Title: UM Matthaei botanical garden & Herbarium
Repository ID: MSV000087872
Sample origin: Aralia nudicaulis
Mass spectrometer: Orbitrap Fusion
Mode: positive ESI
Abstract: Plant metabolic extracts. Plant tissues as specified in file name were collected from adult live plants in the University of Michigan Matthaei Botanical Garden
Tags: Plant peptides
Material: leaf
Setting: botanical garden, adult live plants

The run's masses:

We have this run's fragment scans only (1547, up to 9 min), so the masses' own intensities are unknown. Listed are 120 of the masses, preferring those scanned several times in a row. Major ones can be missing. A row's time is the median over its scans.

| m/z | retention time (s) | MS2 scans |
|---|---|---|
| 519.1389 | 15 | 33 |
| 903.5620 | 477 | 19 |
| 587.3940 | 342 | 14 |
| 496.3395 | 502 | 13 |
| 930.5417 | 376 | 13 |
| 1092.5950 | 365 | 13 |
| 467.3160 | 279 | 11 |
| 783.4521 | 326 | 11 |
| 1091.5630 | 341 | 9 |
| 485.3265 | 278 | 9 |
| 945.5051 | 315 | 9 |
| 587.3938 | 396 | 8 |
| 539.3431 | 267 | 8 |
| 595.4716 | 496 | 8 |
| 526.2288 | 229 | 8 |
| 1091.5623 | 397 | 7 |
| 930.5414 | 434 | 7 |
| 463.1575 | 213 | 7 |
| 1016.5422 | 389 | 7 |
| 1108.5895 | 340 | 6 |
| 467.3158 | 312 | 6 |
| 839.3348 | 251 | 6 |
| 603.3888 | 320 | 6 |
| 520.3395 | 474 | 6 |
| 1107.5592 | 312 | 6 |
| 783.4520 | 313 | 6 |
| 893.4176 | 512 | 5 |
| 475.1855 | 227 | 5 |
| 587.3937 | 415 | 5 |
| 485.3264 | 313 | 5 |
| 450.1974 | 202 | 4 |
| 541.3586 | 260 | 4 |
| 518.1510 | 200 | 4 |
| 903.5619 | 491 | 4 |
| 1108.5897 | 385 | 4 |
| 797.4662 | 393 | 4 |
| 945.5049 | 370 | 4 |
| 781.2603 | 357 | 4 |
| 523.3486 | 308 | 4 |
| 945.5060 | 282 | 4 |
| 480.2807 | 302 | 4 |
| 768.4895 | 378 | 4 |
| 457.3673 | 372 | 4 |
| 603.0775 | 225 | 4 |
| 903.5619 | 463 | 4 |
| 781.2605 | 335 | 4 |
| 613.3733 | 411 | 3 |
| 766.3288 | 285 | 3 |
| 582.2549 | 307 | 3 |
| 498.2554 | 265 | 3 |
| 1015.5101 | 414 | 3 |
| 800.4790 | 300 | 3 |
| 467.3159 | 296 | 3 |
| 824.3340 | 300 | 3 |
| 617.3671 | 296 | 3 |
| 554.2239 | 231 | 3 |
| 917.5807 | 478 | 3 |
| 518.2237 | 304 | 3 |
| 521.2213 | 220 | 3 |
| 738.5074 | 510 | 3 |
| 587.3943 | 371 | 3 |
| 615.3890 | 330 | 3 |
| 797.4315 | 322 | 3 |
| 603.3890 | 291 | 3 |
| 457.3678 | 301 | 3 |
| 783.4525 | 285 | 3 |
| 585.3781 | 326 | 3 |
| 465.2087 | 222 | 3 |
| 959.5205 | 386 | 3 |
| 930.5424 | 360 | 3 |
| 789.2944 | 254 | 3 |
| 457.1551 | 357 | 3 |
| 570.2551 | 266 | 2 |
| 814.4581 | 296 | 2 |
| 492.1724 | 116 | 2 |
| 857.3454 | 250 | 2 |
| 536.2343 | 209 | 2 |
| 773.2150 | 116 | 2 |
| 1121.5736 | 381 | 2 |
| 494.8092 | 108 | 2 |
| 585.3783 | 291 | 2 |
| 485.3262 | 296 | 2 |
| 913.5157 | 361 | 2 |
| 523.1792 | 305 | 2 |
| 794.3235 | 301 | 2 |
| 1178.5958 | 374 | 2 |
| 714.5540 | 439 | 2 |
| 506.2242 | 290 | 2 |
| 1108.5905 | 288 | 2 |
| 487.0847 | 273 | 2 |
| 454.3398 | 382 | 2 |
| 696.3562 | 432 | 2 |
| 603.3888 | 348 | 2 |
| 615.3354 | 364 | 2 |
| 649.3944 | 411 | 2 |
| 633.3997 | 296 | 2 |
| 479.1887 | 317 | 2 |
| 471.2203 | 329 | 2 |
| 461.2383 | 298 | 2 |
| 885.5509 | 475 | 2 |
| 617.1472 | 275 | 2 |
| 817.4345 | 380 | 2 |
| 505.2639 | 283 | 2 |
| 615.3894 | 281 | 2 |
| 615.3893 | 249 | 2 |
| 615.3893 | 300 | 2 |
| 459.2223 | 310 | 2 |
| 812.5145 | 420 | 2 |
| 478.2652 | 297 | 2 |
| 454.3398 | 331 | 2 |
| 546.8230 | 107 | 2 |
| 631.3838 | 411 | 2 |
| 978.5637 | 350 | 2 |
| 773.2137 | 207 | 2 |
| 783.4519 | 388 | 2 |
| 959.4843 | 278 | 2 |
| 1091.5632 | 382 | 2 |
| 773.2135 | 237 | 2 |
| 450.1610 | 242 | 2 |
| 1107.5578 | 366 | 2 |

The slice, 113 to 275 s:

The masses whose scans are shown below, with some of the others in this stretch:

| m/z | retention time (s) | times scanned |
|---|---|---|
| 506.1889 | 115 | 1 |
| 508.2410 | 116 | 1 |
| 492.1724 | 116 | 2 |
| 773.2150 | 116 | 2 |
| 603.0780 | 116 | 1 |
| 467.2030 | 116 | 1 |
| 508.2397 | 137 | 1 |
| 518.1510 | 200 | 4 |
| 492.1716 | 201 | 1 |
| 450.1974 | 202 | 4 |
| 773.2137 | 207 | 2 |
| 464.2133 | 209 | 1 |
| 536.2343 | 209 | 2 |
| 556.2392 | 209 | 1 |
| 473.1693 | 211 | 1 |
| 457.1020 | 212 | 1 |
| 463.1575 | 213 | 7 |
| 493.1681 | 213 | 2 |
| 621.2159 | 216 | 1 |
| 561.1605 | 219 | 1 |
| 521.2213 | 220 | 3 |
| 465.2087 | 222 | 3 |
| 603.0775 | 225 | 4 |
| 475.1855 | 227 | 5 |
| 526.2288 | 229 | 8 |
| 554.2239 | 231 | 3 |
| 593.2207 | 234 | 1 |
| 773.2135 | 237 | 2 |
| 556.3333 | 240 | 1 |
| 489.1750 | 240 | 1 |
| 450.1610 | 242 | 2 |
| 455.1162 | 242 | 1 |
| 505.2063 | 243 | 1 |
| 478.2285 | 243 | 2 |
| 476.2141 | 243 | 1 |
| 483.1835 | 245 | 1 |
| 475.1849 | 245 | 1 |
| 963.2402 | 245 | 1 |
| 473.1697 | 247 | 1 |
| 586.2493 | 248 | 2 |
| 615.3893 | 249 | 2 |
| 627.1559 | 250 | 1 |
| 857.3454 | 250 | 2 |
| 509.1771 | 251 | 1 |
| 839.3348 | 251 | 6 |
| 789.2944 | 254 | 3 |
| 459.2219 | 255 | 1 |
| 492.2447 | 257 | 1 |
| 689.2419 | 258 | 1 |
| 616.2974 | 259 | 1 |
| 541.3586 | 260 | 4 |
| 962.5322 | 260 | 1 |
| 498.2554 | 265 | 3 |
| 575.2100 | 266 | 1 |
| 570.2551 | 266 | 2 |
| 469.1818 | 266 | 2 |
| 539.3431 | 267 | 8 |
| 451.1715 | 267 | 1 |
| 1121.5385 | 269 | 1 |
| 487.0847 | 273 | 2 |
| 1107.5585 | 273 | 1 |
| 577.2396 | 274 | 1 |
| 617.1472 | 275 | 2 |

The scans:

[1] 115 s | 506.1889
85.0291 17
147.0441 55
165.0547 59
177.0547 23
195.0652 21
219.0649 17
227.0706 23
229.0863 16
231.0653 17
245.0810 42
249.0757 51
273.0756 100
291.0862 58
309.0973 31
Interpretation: Tentative composition C21H32NO13+. This scan alone may not settle the call.
Chance of each structure for C21H28O13 [M+NH4]+:
0.11 O=C(C=Cc1ccc(OC2OC(CO)C(O)C(O)C2O)cc1)OC1OC(CO)C(O)C(O)C1O (in silico)
0.89 other

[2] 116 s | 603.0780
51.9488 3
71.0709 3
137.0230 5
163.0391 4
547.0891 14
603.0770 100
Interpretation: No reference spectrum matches. Candidate ion formulas, none certain: C30H19O14+, score 0.29.

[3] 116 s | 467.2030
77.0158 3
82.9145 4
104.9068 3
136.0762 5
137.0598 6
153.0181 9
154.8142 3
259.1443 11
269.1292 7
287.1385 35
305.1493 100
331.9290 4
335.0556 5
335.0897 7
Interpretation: Assigned product ions: 305.1493 C16H21N2O4+, 287.1385 C16H19N2O3+, 269.1292 C16H17N2O2+, 259.1443 C15H19N2O2+, 153.0181 C7H5O4+, 137.0598 C8H9O2+. Tentative composition C22H31N2O9+.

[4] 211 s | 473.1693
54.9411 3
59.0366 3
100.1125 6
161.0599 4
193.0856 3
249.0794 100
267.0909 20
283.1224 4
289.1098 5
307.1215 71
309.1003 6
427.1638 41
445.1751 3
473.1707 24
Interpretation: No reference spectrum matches. Candidate ion formulas, none certain: C27H25N2O6+, score 0.22. Precursor loses CH2O2 to 427.1638. Small ions: 100.1125 C6H14N+.

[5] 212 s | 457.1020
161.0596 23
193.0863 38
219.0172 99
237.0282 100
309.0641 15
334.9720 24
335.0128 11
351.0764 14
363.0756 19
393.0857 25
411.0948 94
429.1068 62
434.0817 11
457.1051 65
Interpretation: Likely metal adduct ion.

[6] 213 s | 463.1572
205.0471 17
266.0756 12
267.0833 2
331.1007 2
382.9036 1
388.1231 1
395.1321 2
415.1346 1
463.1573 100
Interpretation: Assigned product ions: 331.1007 C12H20NaO9+, 267.0833 C11H16NaO6+, 205.0471 C9H10NaO4+. [M+Na]+ of C21H28O10; best candidate, uncertain: COc1cc(C(O)C(CO)Oc2c(OC)cc(C(O)C(O)CO)cc2OC)ccc1O.
Chance of each structure for C21H28O10 [M+Na]+:
0.60 COc1cc(C(O)C(CO)Oc2c(OC)cc(C(O)C(O)CO)cc2OC)ccc1O
0.40 other

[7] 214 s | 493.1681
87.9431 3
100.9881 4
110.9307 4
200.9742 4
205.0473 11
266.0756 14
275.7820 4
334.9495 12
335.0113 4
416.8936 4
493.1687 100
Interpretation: Ion formula C22H30NaO11+; adduct and structure open. This scan alone may not settle the call.

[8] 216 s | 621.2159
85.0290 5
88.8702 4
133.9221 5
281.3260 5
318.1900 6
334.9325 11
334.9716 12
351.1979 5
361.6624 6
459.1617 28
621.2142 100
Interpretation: Fragments: 459.1617 C22H28NaO9+, 85.0290 C4H5O2+. Tentative composition C28H38NaO14+.

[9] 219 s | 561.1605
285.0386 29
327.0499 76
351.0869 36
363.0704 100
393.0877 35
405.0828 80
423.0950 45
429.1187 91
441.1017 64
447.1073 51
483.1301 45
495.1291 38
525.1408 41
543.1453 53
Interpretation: Assigned ions: 429.1187 C22H21O9+, 405.0828 C19H17O10+, 363.0704 C17H15O9+, 327.0499 C17H11O7+. C27H29O13+; most likely C27H28O13 as [M+H]+. No structure assigned.

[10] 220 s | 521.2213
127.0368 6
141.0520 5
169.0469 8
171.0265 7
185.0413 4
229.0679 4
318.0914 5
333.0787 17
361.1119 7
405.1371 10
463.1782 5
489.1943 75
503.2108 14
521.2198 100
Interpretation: Tentative composition C21H38NaO13+. Another ion of the same compound would help confirm this.

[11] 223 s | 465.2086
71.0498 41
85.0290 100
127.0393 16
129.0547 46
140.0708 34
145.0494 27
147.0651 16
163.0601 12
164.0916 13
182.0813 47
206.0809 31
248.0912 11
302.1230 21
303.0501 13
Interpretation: Fragments: 182.0813 C9H12NO3+, 129.0547 C6H9O3+, 85.0290 C4H5O2+, 71.0498 C4H7O+. Tentative composition C19H33N2O11+.

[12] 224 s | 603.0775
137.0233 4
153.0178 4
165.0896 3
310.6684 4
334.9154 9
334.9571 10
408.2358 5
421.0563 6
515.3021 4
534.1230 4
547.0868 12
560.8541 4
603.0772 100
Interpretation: Tentative composition C30H19O14+. This scan alone may not settle the call.

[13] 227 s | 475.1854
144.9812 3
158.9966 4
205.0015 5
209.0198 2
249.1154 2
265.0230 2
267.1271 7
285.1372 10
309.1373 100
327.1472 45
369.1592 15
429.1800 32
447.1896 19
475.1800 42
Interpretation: Tentative composition C25H28N2NaO6+. Another ion of the same compound would help confirm this.

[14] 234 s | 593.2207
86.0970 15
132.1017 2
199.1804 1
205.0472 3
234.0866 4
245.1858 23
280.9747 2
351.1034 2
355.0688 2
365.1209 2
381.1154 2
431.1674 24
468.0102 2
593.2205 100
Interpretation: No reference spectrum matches. Formula: undetermined. Precursor loses C6H10O5 to 431.1674. Small ions: 86.0970 C5H12N+. Often a marker: 86.0970 (leucine or isoleucine immonium); isomers are possible.

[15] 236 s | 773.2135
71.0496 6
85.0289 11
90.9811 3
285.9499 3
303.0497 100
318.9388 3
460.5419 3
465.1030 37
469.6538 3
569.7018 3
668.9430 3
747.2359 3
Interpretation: Fragment formulas: 465.1030 C21H21O12+, 303.0497 C15H11O7+, 85.0289 C4H5O2+, 71.0496 C4H7O+. C33H41O21+; most likely C33H40O21 as [M+H]+. No structure assigned. Class: Flavonoids.
Chance of each structure for C33H40O21 [M+H]+:
0.08 CC1OC(OC2C(Oc3c(-c4ccc(O)c(O)c4)oc4cc(OC5OC(CO)C(O)C(O)C5O)cc(O)c4c3=O)OC(CO)C(O)C2O)C(O)C(O)C1O
0.04 CC1OC(OCC2OC(Oc3c(-c4ccc(O)cc4)oc4cc(O)c(OC5OC(CO)C(O)C(O)C5O)c(O)c4c3=O)C(O)C(O)C2O)C(O)C(O)C1O
0.03 CC1OC(OCC2OC(Oc3cc(O)c4c(=O)c(OC5OC(CO)C(O)C(O)C5O)c(-c5ccc(O)c(O)c5)oc4c3)C(O)C(O)C2O)C(O)C(O)C1O
0.85 other

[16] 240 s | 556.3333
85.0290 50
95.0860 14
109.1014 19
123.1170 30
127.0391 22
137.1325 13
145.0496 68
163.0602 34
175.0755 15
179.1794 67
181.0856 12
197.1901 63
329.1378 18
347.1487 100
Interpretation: Fragment formulas: 197.1901 C13H25O+, 179.1794 C13H23+, 85.0290 C4H5O2+. Ion formula C25H50NO12+; adduct and structure open.

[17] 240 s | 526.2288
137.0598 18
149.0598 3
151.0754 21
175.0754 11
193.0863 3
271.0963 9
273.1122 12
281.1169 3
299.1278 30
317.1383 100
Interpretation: Fragments: 317.1383 C18H21O5+, 299.1278 C18H19O4+, 273.1122 C16H17O4+, 175.0754 C11H11O2+, 151.0754 C9H11O2+, 137.0598 C8H9O2+. [M+NH4]+ of C25H32O11; a weak lead is 4,7'-Epoxy-3'-methoxy-4',5,9,9'-lignanetetrol 9'-glucoside, COc1cc(C2Oc3c(O)cc(CCCO)cc3C2COC2OC(CO)C(O)C(O)C2O)ccc1O or something close to it. Class: 2-arylbenzofuran flavonoids.
Chance of each structure for C25H32O11 [M+NH4]+:
0.28 4,7'-Epoxy-3'-methoxy-4',5,9,9'-lignanetetrol 9'-glucoside, COc1cc(C2Oc3c(O)cc(CCCO)cc3C2COC2OC(CO)C(O)C(O)C2O)ccc1O
0.04 Massonianoside D, COc1cc(C2Oc3c(O)cc(CCCO)cc3C2CO)ccc1OC1OC(CO)C(O)C(O)C1O
0.68 other

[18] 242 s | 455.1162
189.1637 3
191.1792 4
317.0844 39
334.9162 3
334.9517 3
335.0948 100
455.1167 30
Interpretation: Assigned ions: 335.0948 C11H20NaO10+, 317.0844 C11H18NaO9+. Tentative composition C18H24NaO12+.

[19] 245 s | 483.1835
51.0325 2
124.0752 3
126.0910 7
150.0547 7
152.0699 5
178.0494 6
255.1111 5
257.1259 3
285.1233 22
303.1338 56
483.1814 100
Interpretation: Ion formula C21H32NaO11+; adduct and structure open. Another ion of the same compound would help confirm this.

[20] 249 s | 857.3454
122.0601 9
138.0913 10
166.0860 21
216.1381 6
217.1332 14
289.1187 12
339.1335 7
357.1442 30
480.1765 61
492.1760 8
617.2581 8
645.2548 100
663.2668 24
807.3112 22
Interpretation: Peaks explained: 807.3112 C40H47N4O14+, 480.1765 C25H26N3O7+, 357.1442 C19H21N2O5+, 289.1187 C15H17N2O4+, 217.1332 C13H17N2O+, 166.0860 C9H12NO2+. C41H53N4O16+; most likely C41H52N4O16 as [M+H]+. No structure assigned. Class: Tetrapyrroles and derivatives.

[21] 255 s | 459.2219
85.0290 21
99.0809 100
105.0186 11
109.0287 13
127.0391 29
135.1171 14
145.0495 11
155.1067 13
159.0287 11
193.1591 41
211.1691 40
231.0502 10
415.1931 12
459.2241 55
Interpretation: Assigned product ions: 211.1691 C13H23O2+, 193.1591 C13H21O+, 155.1067 C9H15O2+, 109.0287 C6H5O2+, 99.0809 C6H11O+, 85.0290 C4H5O2+. C22H35O10+; most likely C22H34O10 as [M+H]+. No structure assigned.

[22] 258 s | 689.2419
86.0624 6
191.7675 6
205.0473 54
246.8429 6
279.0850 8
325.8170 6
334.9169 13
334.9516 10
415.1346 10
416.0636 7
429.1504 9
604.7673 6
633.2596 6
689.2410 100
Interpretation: Fragment formulas: 429.1504 C21H26NaO8+, 279.0850 C12H16NaO6+, 205.0473 C9H10NaO4+. Tentative composition C32H42NaO15+.

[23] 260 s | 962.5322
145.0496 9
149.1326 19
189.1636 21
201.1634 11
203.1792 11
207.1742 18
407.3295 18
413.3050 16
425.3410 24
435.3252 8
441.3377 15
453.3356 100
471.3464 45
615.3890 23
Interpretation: Fragments: 471.3464 C30H47O4+, 453.3356 C30H45O3+. C47H80NO19+; most likely C47H76O19 as [M+NH4]+. No structure assigned. Class: Prenol lipids.

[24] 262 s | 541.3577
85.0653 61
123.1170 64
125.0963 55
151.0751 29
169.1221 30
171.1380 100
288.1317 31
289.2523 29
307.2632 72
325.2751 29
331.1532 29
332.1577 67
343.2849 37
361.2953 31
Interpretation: Fragment formulas: 171.1380 C10H19O2+, 123.1170 C9H15+. C26H53O11+; most likely C26H52O11 as [M+H]+. No structure assigned.

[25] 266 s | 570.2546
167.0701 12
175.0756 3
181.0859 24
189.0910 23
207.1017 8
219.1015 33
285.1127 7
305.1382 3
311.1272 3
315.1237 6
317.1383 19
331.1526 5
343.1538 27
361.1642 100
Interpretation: Fragment formulas: 361.1642 C20H25O6+, 343.1538 C20H23O5+, 317.1383 C18H21O5+, 219.1015 C13H15O3+, 189.0910 C12H13O2+, 181.0859 C10H13O3+. [M+NH4]+ of C27H36O12; a weak lead is COc1cc(C2Oc3c(OC)cc(CCCO)cc3C2COC2OC(CO)C(O)C(O)C2O)cc(OC)c1O or something close to it. Class: 2-arylbenzofuran flavonoids.

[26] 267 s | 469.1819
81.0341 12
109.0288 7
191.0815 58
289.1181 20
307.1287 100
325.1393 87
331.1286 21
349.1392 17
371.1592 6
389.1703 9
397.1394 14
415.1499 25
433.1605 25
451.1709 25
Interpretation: Assigned product ions: 433.1605 C21H25N2O8+, 325.1393 C15H21N2O6+, 307.1287 C15H19N2O5+, 191.0815 C10H11N2O2+. Tentative composition C21H29N2O10+.

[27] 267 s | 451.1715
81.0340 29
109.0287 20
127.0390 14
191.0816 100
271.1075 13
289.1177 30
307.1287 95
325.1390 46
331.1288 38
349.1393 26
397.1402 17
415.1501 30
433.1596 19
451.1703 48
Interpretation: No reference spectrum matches. Candidate ion formulas, none certain: C21H27N2O9+, score 0.82. If right, neutral C21H26N2O9, [M+H]+. Assuming C21H27N2O9+: assigned product ions: 331.1288 C17H19N2O5+, 325.1390 C15H21N2O6+, 307.1287 C15H19N2O5+, 191.0816 C10H11N2O2+. Precursor loses 2 H2O to 415.1501, 3 H2O to 397.1402, C6H10O5 to 289.1177, C6H12O6 to 271.1075.

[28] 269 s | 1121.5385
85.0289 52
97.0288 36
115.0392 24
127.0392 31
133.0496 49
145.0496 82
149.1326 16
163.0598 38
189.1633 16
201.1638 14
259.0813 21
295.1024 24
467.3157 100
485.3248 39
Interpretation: Fragments: 467.3157 C30H43O4+, 85.0289 C4H5O2+. [M+H]+ of C53H84O25; a weak lead is CC1(CO)CCC2(C(=O)OC3OC(COC4OCC(O)C(O)C4O)C(O)C(OC4OC(CO)C(O)C(O)C4O)C3O)CCC3(C)C(=CCC4C5(C)CCC(OC6OC(CO)C(O)C(O)C6O)C(C)(C(=O)O)C5CCC43C)C2C1 or something close to it. Class: Prenol lipids.
Chance of each structure for C53H84O25 [M+H]+:
0.11 CC1(CO)CCC2(C(=O)OC3OC(COC4OCC(O)C(O)C4O)C(O)C(OC4OC(CO)C(O)C(O)C4O)C3O)CCC3(C)C(=CCC4C5(C)CCC(OC6OC(CO)C(O)C(O)C6O)C(C)(C(=O)O)C5CCC43C)C2C1
0.09 Saponarioside G, CC1(C)CCC2(C(=O)OC3OC(COC4OC(CO)C(O)C(O)C4O)C(O)C(OC4OC(CO)C(O)C(O)C4O)C3O)C(O)CC3(C)C(=CCC4C5(C)CCC(OC6OCC(O)C(O)C6O)C(C)(C(=O)O)C5CCC43C)C2C1
0.80 other

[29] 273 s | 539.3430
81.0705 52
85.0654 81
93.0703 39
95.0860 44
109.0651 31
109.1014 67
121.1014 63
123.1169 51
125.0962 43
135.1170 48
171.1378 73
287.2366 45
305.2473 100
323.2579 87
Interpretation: Tentative composition C26H51O11+. Another ion of the same compound would help confirm this.

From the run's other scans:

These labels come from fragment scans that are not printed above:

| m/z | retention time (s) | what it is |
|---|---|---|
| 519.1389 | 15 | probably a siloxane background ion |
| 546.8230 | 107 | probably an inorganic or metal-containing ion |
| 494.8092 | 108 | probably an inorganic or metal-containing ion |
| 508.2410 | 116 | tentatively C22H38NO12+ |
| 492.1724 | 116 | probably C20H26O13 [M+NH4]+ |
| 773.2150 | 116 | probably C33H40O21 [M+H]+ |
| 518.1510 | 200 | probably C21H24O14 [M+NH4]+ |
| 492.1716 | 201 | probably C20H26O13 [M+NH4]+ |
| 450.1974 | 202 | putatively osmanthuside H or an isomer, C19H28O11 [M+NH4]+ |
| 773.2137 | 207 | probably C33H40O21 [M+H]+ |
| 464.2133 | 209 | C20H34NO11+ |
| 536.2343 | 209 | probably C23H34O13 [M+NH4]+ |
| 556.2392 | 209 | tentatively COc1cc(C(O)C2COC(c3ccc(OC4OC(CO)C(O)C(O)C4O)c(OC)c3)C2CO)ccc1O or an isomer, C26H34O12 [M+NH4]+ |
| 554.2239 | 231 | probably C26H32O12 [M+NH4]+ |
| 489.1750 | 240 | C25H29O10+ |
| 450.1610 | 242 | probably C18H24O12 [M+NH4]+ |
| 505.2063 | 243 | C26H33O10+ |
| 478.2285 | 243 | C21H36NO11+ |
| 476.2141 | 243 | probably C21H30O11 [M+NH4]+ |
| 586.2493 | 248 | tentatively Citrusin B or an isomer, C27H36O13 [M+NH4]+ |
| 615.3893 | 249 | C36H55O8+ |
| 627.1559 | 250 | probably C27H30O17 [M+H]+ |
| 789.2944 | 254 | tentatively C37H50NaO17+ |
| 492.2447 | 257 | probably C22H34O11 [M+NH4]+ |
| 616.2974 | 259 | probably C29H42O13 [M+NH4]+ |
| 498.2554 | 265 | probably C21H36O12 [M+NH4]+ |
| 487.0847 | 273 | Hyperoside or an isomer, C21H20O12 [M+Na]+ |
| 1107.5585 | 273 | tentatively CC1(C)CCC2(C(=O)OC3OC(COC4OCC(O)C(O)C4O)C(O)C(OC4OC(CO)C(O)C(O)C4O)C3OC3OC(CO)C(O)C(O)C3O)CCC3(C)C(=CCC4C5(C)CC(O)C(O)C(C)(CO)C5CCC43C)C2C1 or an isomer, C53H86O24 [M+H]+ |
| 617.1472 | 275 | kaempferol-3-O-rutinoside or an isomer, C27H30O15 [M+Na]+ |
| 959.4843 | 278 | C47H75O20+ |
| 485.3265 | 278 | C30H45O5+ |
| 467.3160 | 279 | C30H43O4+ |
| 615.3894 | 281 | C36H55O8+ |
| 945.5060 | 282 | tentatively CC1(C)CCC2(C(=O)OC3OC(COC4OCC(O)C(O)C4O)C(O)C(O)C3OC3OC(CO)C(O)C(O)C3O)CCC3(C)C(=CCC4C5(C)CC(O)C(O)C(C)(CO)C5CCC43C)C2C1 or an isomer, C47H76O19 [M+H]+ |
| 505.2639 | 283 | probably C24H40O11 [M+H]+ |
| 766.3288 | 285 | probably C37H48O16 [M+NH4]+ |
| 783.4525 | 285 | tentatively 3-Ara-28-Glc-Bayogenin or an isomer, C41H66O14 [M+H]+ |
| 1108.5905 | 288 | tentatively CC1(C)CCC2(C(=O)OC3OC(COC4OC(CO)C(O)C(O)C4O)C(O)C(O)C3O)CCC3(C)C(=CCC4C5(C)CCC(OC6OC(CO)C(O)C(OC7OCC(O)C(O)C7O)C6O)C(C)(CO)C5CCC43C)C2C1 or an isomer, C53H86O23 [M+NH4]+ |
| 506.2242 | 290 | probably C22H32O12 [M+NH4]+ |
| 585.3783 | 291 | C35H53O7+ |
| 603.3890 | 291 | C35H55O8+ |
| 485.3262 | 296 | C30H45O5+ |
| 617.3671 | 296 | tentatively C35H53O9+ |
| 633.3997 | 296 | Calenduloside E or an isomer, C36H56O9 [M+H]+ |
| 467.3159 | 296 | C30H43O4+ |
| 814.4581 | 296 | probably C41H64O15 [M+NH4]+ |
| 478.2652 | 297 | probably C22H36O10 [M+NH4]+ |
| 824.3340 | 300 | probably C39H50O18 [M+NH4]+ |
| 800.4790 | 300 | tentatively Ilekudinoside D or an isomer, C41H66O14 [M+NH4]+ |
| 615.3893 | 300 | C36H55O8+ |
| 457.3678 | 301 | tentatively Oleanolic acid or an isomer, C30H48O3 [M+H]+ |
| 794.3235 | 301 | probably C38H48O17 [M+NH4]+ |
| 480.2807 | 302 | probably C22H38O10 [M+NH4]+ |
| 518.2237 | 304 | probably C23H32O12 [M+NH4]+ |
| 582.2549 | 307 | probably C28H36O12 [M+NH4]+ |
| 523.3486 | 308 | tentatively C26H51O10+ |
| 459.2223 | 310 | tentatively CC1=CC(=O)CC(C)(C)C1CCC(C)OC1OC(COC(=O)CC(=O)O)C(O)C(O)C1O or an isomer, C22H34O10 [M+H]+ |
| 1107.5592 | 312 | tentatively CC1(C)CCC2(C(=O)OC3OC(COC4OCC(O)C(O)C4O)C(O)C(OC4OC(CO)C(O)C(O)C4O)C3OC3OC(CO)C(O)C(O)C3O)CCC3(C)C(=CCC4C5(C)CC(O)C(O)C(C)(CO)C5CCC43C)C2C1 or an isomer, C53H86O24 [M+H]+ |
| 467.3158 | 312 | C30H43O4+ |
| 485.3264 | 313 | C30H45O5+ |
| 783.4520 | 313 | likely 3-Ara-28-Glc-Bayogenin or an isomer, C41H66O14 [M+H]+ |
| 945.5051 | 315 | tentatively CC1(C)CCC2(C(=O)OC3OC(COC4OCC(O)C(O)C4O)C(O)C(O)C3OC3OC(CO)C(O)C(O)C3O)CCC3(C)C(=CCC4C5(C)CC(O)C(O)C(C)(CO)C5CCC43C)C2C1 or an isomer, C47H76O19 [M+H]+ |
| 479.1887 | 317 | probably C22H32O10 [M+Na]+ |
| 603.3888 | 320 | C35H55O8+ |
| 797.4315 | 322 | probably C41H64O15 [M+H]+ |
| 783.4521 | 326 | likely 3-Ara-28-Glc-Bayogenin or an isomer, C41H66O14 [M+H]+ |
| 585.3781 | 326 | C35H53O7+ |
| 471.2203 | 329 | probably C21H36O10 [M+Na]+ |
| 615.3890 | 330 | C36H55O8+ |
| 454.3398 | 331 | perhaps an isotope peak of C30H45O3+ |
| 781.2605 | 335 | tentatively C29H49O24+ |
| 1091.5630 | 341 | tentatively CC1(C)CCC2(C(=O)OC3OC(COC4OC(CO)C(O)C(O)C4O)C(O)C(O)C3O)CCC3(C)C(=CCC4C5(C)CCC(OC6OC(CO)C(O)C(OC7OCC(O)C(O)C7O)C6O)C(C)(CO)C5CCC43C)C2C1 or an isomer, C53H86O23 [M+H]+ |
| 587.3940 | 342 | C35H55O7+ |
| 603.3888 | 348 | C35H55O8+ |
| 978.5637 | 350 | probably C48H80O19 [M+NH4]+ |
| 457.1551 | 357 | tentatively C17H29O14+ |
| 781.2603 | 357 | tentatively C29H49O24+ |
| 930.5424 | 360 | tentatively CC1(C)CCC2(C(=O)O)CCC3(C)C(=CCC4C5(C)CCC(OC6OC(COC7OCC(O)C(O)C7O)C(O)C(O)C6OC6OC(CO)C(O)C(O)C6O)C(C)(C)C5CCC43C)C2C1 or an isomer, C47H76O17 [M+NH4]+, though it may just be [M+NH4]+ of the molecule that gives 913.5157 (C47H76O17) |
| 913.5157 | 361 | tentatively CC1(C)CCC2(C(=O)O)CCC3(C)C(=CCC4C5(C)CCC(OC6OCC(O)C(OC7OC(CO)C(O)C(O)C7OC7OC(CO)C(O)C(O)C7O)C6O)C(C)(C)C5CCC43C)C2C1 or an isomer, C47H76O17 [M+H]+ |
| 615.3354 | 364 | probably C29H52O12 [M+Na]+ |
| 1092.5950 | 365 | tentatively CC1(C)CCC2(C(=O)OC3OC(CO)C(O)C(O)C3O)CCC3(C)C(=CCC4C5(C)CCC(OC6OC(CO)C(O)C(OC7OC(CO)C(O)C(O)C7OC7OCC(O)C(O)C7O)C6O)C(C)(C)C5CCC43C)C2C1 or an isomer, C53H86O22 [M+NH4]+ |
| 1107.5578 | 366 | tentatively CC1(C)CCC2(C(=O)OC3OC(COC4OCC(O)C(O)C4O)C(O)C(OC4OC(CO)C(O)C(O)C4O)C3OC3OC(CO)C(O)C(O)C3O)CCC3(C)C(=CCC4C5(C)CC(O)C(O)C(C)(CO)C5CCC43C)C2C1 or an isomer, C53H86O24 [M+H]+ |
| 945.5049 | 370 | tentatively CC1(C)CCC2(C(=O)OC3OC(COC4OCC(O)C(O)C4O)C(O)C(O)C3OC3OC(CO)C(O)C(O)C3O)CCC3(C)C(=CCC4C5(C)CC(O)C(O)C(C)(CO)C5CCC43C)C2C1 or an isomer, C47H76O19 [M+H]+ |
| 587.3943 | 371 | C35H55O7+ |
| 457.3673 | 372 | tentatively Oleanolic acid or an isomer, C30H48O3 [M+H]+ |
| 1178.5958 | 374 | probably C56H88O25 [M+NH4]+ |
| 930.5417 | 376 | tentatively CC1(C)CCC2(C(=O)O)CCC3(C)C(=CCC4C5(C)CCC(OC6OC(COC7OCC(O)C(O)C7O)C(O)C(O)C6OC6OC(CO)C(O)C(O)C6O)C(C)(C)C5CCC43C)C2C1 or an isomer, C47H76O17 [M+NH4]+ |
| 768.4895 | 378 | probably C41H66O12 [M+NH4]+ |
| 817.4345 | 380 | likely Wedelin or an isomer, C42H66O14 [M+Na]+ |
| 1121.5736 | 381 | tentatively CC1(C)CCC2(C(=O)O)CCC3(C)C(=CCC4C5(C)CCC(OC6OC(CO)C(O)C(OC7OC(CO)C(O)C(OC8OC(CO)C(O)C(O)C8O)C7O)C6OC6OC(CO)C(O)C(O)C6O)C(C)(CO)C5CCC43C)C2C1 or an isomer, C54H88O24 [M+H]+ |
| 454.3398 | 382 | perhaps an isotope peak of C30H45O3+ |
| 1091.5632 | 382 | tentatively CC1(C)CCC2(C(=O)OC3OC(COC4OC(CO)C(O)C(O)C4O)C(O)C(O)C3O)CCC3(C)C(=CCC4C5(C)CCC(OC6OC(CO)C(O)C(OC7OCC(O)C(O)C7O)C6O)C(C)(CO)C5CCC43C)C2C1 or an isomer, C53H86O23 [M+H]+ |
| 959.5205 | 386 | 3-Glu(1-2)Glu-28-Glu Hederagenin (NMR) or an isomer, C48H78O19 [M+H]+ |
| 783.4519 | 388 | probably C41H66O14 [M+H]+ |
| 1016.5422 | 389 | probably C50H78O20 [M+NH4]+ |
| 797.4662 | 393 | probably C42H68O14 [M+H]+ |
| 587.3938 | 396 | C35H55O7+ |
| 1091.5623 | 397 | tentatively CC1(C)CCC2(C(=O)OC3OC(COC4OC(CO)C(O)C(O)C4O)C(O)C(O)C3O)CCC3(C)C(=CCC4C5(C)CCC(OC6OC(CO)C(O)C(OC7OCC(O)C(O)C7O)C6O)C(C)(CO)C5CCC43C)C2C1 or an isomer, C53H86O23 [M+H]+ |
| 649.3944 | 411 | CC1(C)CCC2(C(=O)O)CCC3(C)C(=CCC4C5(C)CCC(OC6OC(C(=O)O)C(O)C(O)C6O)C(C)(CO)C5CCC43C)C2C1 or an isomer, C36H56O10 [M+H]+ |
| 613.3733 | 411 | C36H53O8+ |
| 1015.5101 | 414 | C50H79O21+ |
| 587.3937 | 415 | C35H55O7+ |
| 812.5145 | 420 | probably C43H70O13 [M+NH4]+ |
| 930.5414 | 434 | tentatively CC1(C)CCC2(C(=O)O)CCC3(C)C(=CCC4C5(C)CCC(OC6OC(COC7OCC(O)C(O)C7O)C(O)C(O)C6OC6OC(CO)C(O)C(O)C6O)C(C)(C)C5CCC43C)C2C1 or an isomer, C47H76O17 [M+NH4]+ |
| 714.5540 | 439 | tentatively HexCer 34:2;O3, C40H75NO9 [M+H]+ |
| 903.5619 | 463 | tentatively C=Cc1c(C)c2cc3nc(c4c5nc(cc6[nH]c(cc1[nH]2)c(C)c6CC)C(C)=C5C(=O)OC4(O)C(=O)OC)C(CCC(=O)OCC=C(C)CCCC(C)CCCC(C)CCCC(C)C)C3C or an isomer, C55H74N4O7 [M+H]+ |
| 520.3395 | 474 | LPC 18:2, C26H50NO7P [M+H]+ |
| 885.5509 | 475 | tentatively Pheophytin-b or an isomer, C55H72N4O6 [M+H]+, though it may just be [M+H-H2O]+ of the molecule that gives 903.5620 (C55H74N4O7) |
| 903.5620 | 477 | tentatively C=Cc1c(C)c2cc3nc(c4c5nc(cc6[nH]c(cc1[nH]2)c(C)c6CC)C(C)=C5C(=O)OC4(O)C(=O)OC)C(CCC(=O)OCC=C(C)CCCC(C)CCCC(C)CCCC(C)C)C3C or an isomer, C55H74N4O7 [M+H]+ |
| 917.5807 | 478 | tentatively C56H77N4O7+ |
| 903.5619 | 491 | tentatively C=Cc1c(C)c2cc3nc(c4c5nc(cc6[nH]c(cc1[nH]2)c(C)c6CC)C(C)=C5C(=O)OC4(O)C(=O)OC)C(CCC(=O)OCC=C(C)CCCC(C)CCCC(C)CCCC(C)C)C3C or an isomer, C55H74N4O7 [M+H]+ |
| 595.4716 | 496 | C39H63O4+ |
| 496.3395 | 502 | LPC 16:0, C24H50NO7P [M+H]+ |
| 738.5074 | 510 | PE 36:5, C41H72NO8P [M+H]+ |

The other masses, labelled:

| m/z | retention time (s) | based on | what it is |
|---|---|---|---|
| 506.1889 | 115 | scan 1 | tentatively C21H32NO13+ |
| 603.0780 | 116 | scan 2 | unassigned |
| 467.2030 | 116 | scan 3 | tentatively C22H31N2O9+ |
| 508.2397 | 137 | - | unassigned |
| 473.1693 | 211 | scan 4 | unassigned |
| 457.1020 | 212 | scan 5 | probably a metal adduct ion |
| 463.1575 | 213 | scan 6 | tentatively COc1cc(C(O)C(CO)Oc2c(OC)cc(C(O)C(O)CO)cc2OC)ccc1O, C21H28O10 [M+Na]+ |
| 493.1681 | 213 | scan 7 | probably C22H30NaO11+ |
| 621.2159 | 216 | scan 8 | tentatively C28H38NaO14+ |
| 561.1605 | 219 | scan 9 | probably C27H28O13 [M+H]+ |
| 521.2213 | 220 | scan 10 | tentatively C21H38NaO13+ |
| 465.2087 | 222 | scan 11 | tentatively C19H33N2O11+ |
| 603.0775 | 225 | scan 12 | tentatively C30H19O14+ |
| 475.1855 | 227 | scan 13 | tentatively C25H28N2NaO6+ |
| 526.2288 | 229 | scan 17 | tentatively 4,7'-Epoxy-3'-methoxy-4',5,9,9'-lignanetetrol 9'-glucoside or an isomer, C25H32O11 [M+NH4]+ |
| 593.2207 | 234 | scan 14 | unassigned |
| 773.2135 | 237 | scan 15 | probably C33H40O21 [M+H]+ |
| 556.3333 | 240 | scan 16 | C25H50NO12+ |
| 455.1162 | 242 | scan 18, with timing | probably [M+Na]+ of the molecule that gives 450.1610 (C18H24O12) |
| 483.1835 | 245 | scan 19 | probably C21H32NaO11+ |
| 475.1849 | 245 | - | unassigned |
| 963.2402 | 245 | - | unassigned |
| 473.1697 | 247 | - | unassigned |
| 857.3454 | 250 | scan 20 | probably C41H52N4O16 [M+H]+ |
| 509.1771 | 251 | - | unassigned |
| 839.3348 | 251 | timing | probably [M+H-H2O]+ of the molecule that gives 857.3454 (C41H52N4O16) |
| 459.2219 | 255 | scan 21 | probably C22H34O10 [M+H]+ |
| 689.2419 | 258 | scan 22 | tentatively C32H42NaO15+ |
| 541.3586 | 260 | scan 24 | probably C26H52O11 [M+H]+ |
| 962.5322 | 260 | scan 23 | probably C47H76O19 [M+NH4]+ |
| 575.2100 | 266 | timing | probably [M+Na]+ of the molecule that gives 570.2551 (C27H36O12) |
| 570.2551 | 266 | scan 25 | tentatively COc1cc(C2Oc3c(OC)cc(CCCO)cc3C2COC2OC(CO)C(O)C(O)C2O)cc(OC)c1O or an isomer, C27H36O12 [M+NH4]+ |
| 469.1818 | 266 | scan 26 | tentatively C21H29N2O10+ |
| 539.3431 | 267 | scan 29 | tentatively C26H51O11+ |
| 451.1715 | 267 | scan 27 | unassigned |
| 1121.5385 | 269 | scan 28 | tentatively CC1(CO)CCC2(C(=O)OC3OC(COC4OCC(O)C(O)C4O)C(O)C(OC4OC(CO)C(O)C(O)C4O)C3O)CCC3(C)C(=CCC4C5(C)CCC(OC6OC(CO)C(O)C(O)C6O)C(C)(C(=O)O)C5CCC43C)C2C1 or an isomer, C53H84O25 [M+H]+ |
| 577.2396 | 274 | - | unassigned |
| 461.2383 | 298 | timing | probably [M+H]+ of the molecule that gives 478.2652 (C22H36O10) |
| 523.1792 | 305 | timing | probably [M+Na]+ of the molecule that gives 518.2237 (C23H32O12) |
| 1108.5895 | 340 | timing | probably [M+NH4]+ of the molecule that gives 1091.5630 (C53H86O23) |
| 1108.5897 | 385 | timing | probably [M+NH4]+ of the molecule that gives 1091.5632 (C53H86O23) |
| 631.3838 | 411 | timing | probably [M+H-H2O]+ of the molecule that gives 649.3944 (C36H56O10) |
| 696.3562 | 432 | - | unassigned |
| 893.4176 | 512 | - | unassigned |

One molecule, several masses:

- At 242 s, 2 masses probably come from one molecule, C18H24O12: 450.1610 [M+NH4]+ and 455.1162 [M+Na]+.
- At 250 s, 2 masses probably come from one molecule, C41H52N4O16: 857.3454 [M+H]+ and 839.3348 [M+H-H2O]+.
- At 266 s, 2 masses probably come from one molecule, tentatively COc1cc(C2Oc3c(OC)cc(CCCO)cc3C2COC2OC(CO)C(O)C(O)C2O)cc(OC)c1O or an isomer (C27H36O12): 570.2551 [M+NH4]+ and 575.2100 [M+Na]+.
- At 297 s, 2 masses probably come from one molecule, C22H36O10: 478.2652 [M+NH4]+ and 461.2383 [M+H]+.
- At 304 s, 2 masses probably come from one molecule, C23H32O12: 518.2237 [M+NH4]+ and 523.1792 [M+Na]+.
- At 341 s, 2 masses probably come from one molecule, tentatively CC1(C)CCC2(C(=O)OC3OC(COC4OC(CO)C(O)C(O)C4O)C(O)C(O)C3O)CCC3(C)C(=CCC4C5(C)CCC(OC6OC(CO)C(O)C(OC7OCC(O)C(O)C7O)C6O)C(C)(CO)C5CCC43C)C2C1 or an isomer (C53H86O23): 1091.5630 [M+H]+ and 1108.5895 [M+NH4]+.
- At 382 s, 2 masses probably come from one molecule, tentatively CC1(C)CCC2(C(=O)OC3OC(COC4OC(CO)C(O)C(O)C4O)C(O)C(O)C3O)CCC3(C)C(=CCC4C5(C)CCC(OC6OC(CO)C(O)C(OC7OCC(O)C(O)C7O)C6O)C(C)(CO)C5CCC43C)C2C1 or an isomer (C53H86O23): 1091.5632 [M+H]+ and 1108.5897 [M+NH4]+.
- At 411 s, 2 masses probably come from one molecule, CC1(C)CCC2(C(=O)O)CCC3(C)C(=CCC4C5(C)CCC(OC6OC(C(=O)O)C(O)C(O)C6O)C(C)(CO)C5CCC43C)C2C1 or an isomer (C36H56O10): 649.3944 [M+H]+ and 631.3838 [M+H-H2O]+.